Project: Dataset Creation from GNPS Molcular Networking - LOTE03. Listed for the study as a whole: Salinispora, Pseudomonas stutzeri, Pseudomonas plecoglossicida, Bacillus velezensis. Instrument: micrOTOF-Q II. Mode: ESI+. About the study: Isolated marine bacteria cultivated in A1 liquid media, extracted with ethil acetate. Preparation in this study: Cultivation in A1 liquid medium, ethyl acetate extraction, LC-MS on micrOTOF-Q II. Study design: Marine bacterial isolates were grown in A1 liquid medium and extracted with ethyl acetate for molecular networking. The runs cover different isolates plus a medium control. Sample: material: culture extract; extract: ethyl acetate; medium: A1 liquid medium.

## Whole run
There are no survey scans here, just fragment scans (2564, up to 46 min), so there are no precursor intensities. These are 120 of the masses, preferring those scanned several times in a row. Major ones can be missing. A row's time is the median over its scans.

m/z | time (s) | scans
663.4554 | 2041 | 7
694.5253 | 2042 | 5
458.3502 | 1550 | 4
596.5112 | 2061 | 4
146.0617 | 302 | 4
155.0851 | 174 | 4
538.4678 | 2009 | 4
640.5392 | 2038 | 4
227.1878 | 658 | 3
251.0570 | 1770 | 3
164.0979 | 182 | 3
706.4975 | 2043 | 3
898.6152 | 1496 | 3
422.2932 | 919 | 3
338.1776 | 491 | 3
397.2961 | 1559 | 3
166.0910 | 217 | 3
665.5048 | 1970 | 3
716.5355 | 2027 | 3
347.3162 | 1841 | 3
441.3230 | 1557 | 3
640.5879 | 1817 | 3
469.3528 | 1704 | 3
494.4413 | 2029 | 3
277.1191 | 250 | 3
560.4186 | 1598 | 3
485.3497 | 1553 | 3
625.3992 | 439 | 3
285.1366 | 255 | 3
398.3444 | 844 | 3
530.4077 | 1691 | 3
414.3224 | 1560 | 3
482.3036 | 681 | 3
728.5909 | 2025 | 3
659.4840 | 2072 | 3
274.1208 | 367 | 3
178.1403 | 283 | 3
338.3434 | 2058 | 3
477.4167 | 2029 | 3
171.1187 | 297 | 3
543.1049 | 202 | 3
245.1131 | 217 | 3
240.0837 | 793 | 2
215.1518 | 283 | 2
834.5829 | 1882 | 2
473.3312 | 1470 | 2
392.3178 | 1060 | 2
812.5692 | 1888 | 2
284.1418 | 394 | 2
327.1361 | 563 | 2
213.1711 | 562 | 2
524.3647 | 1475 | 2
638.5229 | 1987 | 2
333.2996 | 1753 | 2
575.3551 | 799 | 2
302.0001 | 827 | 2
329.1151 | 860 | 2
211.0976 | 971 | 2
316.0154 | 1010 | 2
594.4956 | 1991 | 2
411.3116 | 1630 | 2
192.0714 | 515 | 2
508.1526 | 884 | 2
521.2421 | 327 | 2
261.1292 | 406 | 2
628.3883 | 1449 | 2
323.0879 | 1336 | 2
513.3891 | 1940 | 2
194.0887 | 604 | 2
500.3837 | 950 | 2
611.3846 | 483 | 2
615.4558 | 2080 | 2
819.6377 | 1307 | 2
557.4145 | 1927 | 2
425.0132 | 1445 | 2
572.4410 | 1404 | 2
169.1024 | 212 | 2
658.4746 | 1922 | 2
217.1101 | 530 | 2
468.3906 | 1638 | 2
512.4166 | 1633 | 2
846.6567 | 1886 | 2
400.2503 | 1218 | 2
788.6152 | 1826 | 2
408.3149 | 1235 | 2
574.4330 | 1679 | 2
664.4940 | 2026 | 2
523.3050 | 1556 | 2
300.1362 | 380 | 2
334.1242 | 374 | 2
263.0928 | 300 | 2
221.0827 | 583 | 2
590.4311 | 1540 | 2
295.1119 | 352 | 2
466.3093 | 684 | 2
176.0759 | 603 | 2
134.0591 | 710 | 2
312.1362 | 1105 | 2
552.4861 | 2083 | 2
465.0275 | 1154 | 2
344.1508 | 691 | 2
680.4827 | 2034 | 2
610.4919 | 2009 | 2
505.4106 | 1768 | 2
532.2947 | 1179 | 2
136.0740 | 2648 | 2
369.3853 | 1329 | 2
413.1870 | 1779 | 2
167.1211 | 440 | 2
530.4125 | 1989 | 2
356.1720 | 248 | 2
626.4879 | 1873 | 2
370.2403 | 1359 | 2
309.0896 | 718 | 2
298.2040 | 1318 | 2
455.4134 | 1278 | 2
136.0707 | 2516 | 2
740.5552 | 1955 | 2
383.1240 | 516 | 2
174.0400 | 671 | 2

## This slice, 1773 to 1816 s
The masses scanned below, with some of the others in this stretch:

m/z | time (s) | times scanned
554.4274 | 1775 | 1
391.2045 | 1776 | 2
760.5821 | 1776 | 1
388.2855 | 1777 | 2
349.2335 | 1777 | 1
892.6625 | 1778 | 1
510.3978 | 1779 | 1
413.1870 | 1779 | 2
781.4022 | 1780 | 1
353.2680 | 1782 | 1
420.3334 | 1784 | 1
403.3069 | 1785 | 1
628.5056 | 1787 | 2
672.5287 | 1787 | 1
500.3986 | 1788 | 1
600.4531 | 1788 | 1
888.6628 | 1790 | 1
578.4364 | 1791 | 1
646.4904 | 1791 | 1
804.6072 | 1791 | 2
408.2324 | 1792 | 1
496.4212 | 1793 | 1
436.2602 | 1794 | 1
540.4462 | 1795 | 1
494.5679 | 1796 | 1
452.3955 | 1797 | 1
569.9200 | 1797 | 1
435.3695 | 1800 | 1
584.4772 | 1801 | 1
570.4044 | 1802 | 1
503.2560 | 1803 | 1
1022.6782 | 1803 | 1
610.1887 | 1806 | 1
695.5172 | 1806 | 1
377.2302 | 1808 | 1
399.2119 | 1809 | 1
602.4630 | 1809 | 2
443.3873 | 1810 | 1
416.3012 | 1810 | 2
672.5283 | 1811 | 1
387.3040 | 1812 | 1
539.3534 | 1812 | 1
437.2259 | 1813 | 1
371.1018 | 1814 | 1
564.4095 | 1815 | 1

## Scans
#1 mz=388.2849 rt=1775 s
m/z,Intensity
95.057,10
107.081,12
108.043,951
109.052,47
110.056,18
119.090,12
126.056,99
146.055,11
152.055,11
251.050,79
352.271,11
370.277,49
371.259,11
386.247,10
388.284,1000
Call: Ranked ion formulas (unconfirmed): C19H38N3O5+, score 0.30.

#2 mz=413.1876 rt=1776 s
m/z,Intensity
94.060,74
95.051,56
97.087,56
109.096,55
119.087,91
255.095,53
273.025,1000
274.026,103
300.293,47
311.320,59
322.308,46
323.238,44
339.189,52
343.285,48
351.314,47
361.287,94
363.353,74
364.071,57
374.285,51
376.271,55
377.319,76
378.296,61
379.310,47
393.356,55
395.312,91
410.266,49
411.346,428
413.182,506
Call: Ion formula probably C22H31NaO4P+. This scan alone may not settle the call. Some main peaks are unassigned, so the spectrum may be mixed.

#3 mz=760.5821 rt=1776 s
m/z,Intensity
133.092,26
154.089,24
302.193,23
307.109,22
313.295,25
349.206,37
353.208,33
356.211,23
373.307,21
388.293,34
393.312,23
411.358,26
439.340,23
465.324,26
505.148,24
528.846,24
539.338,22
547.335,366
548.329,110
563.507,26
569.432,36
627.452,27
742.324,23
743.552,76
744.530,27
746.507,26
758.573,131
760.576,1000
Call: Losses from the precursor: NH3 to 743.552.

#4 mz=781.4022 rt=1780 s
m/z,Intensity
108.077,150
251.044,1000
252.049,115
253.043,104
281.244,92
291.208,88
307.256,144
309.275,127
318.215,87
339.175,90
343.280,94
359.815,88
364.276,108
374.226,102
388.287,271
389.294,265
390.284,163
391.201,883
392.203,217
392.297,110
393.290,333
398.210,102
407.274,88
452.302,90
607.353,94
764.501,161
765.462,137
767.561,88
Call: Ion formula probably C44H63O8P2+. This ion alone may not settle the call. (p = 0.53).
Peaks:
251.044 C5H17O7P2+

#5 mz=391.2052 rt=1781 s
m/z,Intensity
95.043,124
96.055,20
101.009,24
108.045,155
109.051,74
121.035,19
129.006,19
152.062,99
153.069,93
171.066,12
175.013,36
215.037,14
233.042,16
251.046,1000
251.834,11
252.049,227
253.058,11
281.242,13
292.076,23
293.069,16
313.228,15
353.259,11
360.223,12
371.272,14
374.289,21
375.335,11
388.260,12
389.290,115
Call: Tentatively Isodecyl diphenyl phosphate, CC(C)CCCCCCCOP(=O)(Oc1ccccc1)Oc1ccccc1 or a related isomer (C22H31O4P, [M+H]+). (p = 0.68). Class: Organic phosphoric acids and derivatives. This scan alone may not settle the call.
Peaks:
251.046 C12H12O4P+
Possible structures for C22H31O4P [M+H]+ (probability):
Isodecyl diphenyl phosphate, CC(C)CCCCCCCOP(=O)(Oc1ccccc1)Oc1ccccc1 (0.31)
decyl diphenyl phosphate, CCCCCCCCCCOP(=O)(Oc1ccccc1)Oc1ccccc1 (0.04)
3,7-dimethyloctyl diphenyl phosphate, CC(C)CCCC(C)CCOP(=O)(Oc1ccccc1)Oc1ccccc1 (0.03)
not listed (0.62)

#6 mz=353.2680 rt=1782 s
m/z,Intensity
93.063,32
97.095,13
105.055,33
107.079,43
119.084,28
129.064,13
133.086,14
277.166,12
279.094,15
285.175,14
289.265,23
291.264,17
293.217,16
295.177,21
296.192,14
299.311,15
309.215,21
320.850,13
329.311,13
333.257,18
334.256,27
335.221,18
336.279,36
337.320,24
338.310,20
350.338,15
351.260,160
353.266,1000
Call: Composition C19H38NaO4+; not identified further. This ion alone may not settle the call.

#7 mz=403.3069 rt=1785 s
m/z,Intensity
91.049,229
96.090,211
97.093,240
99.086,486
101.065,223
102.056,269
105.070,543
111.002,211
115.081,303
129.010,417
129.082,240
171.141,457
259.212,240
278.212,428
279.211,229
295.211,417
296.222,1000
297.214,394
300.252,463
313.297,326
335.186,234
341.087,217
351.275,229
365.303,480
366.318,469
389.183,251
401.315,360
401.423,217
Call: Ion formula probably C22H43O6+. This ion alone may not settle the call. Some main peaks are unassigned, so the spectrum may be mixed.

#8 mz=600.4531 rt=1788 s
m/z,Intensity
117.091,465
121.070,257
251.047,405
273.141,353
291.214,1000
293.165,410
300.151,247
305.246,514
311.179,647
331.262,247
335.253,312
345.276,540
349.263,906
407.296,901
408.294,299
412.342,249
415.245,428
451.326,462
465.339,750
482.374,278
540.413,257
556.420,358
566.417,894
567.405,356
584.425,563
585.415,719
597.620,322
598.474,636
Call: No annotation.

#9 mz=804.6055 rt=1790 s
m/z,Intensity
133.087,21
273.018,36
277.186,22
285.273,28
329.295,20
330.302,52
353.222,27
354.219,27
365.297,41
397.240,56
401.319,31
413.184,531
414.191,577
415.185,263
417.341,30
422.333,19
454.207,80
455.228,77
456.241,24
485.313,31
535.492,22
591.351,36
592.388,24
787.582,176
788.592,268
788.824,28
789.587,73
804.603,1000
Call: C40H86NO14+; most likely C40H82O14 as [M+NH4]+. No structure assigned.

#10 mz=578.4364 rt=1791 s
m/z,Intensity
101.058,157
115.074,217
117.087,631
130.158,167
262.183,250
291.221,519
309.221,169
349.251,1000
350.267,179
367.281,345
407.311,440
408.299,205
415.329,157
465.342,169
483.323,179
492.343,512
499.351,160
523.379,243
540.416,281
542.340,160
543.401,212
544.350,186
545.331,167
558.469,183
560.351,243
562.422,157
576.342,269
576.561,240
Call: Losses from the precursor: H2O + NH3 to 543.401. By mass alone: 130.158 C8H20N+.

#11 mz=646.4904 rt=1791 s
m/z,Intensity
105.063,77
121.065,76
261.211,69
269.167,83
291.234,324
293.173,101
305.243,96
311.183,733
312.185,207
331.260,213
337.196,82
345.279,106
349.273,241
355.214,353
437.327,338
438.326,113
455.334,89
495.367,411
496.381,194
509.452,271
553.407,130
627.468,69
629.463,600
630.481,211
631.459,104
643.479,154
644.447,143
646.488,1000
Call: Ion formula probably C35H68NO9+. (p = 0.63).
Peaks:
121.065 C8H9O+
291.234 C19H31O2+
293.173 C17H25O4+
311.183 C24H23+
345.279 C23H37O2+
349.273 C22H37O3+
455.334 C26H47O6+
496.381 C25H54NO8+
553.407 C32H57O7+
629.463 C35H65O9+ (loss of NH3)
646.488 C35H68NO9+ (precursor)

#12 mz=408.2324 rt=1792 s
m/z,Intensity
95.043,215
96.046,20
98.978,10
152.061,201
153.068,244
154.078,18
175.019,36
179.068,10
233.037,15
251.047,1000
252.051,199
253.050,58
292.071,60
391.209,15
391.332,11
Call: Likely Isodecyl diphenyl phosphate, CC(C)CCCCCCCOP(=O)(Oc1ccccc1)Oc1ccccc1 or a close isomer (C22H31O4P, [M+NH4]+). (p = 0.84). Class: Organic phosphoric acids and derivatives.
Peaks:
153.068 C5H14O3P+
251.047 C12H12O4P+
Possible structures for C22H31O4P [M+NH4]+ (probability):
Isodecyl diphenyl phosphate, CC(C)CCCCCCCOP(=O)(Oc1ccccc1)Oc1ccccc1 (0.47)
decyl diphenyl phosphate, CCCCCCCCCCOP(=O)(Oc1ccccc1)Oc1ccccc1 (0.08)
3,7-dimethyloctyl diphenyl phosphate, CC(C)CCCC(C)CCOP(=O)(Oc1ccccc1)Oc1ccccc1 (0.05)
not listed (0.40)

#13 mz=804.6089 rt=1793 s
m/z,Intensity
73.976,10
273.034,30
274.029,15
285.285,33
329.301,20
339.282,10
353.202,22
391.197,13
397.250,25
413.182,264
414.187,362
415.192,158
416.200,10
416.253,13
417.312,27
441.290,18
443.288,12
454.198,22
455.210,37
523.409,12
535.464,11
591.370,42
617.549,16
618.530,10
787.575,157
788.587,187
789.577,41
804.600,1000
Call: C40H86NO14+; most likely C40H82O14 as [M+NH4]+. No structure assigned.

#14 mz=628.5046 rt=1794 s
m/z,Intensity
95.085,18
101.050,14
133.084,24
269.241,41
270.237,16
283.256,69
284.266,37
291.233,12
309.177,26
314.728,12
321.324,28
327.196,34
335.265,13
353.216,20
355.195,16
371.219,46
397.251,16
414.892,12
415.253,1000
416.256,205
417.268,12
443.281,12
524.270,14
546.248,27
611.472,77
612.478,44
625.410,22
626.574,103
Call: C32H70NO10+; most likely C32H66O10 as [M+NH4]+. No structure assigned. This scan alone may not settle the call. (p = 0.86).
Peaks:
415.253 C18H39O10+
611.472 C32H67O10+ (loss of NH3)
Possible structures for C32H66O10 [M+NH4]+ (probability):
CCCCCCCCCCCCCCOCCOCCOCCOCCOCCOCCOCCOCCOCCO (0.31)
CCCCCCCCCCCCC(C)OCCOCCOCCOCCOCCOCCOCCOCCOCCO (in silico) (0.03)
not listed (0.66)

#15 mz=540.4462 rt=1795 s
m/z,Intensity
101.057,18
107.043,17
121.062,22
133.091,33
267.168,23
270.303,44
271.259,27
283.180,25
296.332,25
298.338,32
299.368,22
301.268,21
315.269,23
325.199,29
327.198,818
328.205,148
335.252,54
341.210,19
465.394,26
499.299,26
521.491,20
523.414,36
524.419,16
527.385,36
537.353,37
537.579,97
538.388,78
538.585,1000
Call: Ion formula probably C28H62NO8+. This scan alone may not settle the call.

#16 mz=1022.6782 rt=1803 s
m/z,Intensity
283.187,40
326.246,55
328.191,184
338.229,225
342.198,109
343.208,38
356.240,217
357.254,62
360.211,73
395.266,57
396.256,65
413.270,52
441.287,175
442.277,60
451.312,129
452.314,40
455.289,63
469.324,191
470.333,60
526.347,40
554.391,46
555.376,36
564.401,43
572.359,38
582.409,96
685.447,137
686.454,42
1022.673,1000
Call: C52H92N7O13+; most likely C52H91N7O13 as [M+H]+. No structure assigned. (p = 0.95). Class: Peptidomimetics.
Peaks:
357.254 C22H33N2O2+
1022.673 C52H92N7O13+ (precursor)
Possible structures for C52H91N7O13 [M+H]+ (probability):
CCC(C)C1NC(=O)C(CC(C)C)NC(=O)C(CC(=O)O)NC(=O)C(C(C)C)NC(=O)C(CC(C)C)NC(=O)C(CC(C)C)NC(=O)C(CCC(=O)O)NC(=O)CC(CCCCCCCCC(C)C)OC1=O (0.09)
Surfactin B, CC(C)CCCCCCCCC1CC(=O)NC(CCC(=O)O)C(=O)NC(CC(C)C)C(=O)NC(CC(C)C)C(=O)NC(C(C)C)C(=O)NC(CC(=O)O)C(=O)NC(CC(C)C)C(=O)NC(CC(C)C)C(=O)O1 (0.07)
Surfactin, CCCCCCCCCCCC1CC(=O)NC(CCC(=O)O)C(=O)NC(CC(C)C)C(=O)NC(CC(C)C)C(=O)NC(C(C)C)C(=O)NC(CC(=O)O)C(=O)NC(CC(C)C)C(=O)NC(CC(C)C)C(=O)O1 (0.03)
not listed (0.81)

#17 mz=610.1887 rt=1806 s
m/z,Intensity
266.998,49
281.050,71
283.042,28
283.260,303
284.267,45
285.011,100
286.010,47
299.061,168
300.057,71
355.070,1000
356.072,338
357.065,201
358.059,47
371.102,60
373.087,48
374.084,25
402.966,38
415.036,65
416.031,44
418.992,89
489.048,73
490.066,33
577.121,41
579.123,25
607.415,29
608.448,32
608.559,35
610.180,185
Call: Reads as siloxane background ion. (p = 0.95)

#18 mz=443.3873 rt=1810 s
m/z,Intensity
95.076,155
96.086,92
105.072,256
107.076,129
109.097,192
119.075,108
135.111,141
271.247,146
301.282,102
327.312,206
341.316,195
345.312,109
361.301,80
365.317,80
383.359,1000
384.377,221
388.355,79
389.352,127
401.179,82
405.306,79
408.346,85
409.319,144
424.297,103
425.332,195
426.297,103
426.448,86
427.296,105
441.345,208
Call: Losses from the precursor: 3 H2O to 389.352.

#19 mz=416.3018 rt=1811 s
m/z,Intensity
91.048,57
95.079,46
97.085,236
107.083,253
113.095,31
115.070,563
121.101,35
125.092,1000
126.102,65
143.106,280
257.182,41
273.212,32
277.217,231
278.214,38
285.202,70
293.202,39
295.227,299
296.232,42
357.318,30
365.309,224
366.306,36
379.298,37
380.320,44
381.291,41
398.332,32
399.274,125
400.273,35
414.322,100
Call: Ion formula probably C22H42NO6+. Some main peaks are unassigned, so the spectrum may be mixed.

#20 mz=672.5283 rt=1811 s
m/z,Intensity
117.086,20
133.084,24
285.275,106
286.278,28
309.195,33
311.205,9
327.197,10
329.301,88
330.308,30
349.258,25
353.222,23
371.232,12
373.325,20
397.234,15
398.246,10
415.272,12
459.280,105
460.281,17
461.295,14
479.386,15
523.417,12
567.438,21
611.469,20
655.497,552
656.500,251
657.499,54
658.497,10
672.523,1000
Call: Composition C34H74NO11+; not identified further. (p = 0.97). Class: Organooxygen compounds.
Peaks:
349.258 C18H37O6+
459.280 C20H43O11+
655.497 C34H71O11+ (loss of NH3)
672.523 C34H74NO11+ (precursor)

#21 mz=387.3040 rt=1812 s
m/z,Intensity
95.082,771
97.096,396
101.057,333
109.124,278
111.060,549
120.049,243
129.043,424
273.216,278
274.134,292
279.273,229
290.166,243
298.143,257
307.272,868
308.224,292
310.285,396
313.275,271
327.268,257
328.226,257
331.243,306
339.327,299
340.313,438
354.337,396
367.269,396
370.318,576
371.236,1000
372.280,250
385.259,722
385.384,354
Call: No confident match or formula.

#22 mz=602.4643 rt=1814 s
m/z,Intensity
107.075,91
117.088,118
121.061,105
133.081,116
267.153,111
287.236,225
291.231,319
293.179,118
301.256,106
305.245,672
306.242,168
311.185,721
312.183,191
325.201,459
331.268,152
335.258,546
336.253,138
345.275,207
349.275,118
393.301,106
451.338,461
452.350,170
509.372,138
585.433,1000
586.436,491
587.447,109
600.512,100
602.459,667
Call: Losses from the precursor: NH3 to 585.433.

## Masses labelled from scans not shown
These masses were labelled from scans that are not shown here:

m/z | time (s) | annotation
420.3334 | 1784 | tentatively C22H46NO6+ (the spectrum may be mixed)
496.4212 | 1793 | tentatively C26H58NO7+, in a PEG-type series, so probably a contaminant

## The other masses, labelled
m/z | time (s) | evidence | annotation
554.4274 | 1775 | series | likely a PEG-type polymer or detergent, one of a series 44.026 Da apart in neutral mass
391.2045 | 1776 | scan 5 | tentatively Isodecyl diphenyl phosphate or an isomer, C22H31O4P [M+H]+, usually a lab contaminant
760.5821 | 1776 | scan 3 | no label
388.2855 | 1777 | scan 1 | no label
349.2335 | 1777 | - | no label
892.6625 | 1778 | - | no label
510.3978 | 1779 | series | likely a PEG-type polymer or detergent, one of a series 44.026 Da apart in neutral mass
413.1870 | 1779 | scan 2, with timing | probably [M+Na]+ of the molecule that gives 391.2045 (tentatively Isodecyl diphenyl phosphate or an isomer), usually a lab contaminant
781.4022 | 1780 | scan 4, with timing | probably [2M+H]+ of the molecule that gives 391.2045 (tentatively Isodecyl diphenyl phosphate or an isomer), usually a lab contaminant
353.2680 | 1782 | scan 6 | probably C19H38NaO4+
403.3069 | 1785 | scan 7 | tentatively C22H43O6+ (the spectrum may be mixed)
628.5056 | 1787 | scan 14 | probably C32H66O10 [M+NH4]+, in a PEG-type series, so probably a contaminant
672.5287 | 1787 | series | likely a PEG-type polymer or detergent, one of a series 44.026 Da apart in neutral mass
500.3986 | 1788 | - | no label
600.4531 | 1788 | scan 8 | no label
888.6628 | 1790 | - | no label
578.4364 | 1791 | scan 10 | no label
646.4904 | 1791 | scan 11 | tentatively C35H68NO9+
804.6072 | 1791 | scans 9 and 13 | probably C40H82O14 [M+NH4]+
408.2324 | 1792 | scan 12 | likely Isodecyl diphenyl phosphate or an isomer, C22H31O4P [M+NH4]+, usually a lab contaminant
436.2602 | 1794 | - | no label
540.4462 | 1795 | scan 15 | tentatively C28H62NO8+
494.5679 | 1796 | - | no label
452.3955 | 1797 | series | likely a PEG-type polymer or detergent, one of a series 44.026 Da apart in neutral mass
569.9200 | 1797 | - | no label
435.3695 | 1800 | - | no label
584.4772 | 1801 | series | likely a PEG-type polymer or detergent, one of a series 44.026 Da apart in neutral mass
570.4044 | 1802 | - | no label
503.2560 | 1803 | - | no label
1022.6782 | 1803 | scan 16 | probably C52H91N7O13 [M+H]+
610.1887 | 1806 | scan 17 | probably a siloxane background ion
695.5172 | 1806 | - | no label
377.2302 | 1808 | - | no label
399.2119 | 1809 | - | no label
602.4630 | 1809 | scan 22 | no label
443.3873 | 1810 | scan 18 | no label
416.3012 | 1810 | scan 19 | tentatively C22H42NO6+ (the spectrum may be mixed)
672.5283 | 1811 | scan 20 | C34H74NO11+
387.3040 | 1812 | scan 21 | no label
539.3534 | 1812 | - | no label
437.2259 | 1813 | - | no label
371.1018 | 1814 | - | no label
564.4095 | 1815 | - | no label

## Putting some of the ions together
- At 1776 s, 3 masses probably come from one molecule, tentatively Isodecyl diphenyl phosphate or an isomer (C22H31O4P), usually a lab contaminant: 391.2045 [M+H]+, 413.1870 [M+Na]+ and 781.4022 [2M+H]+.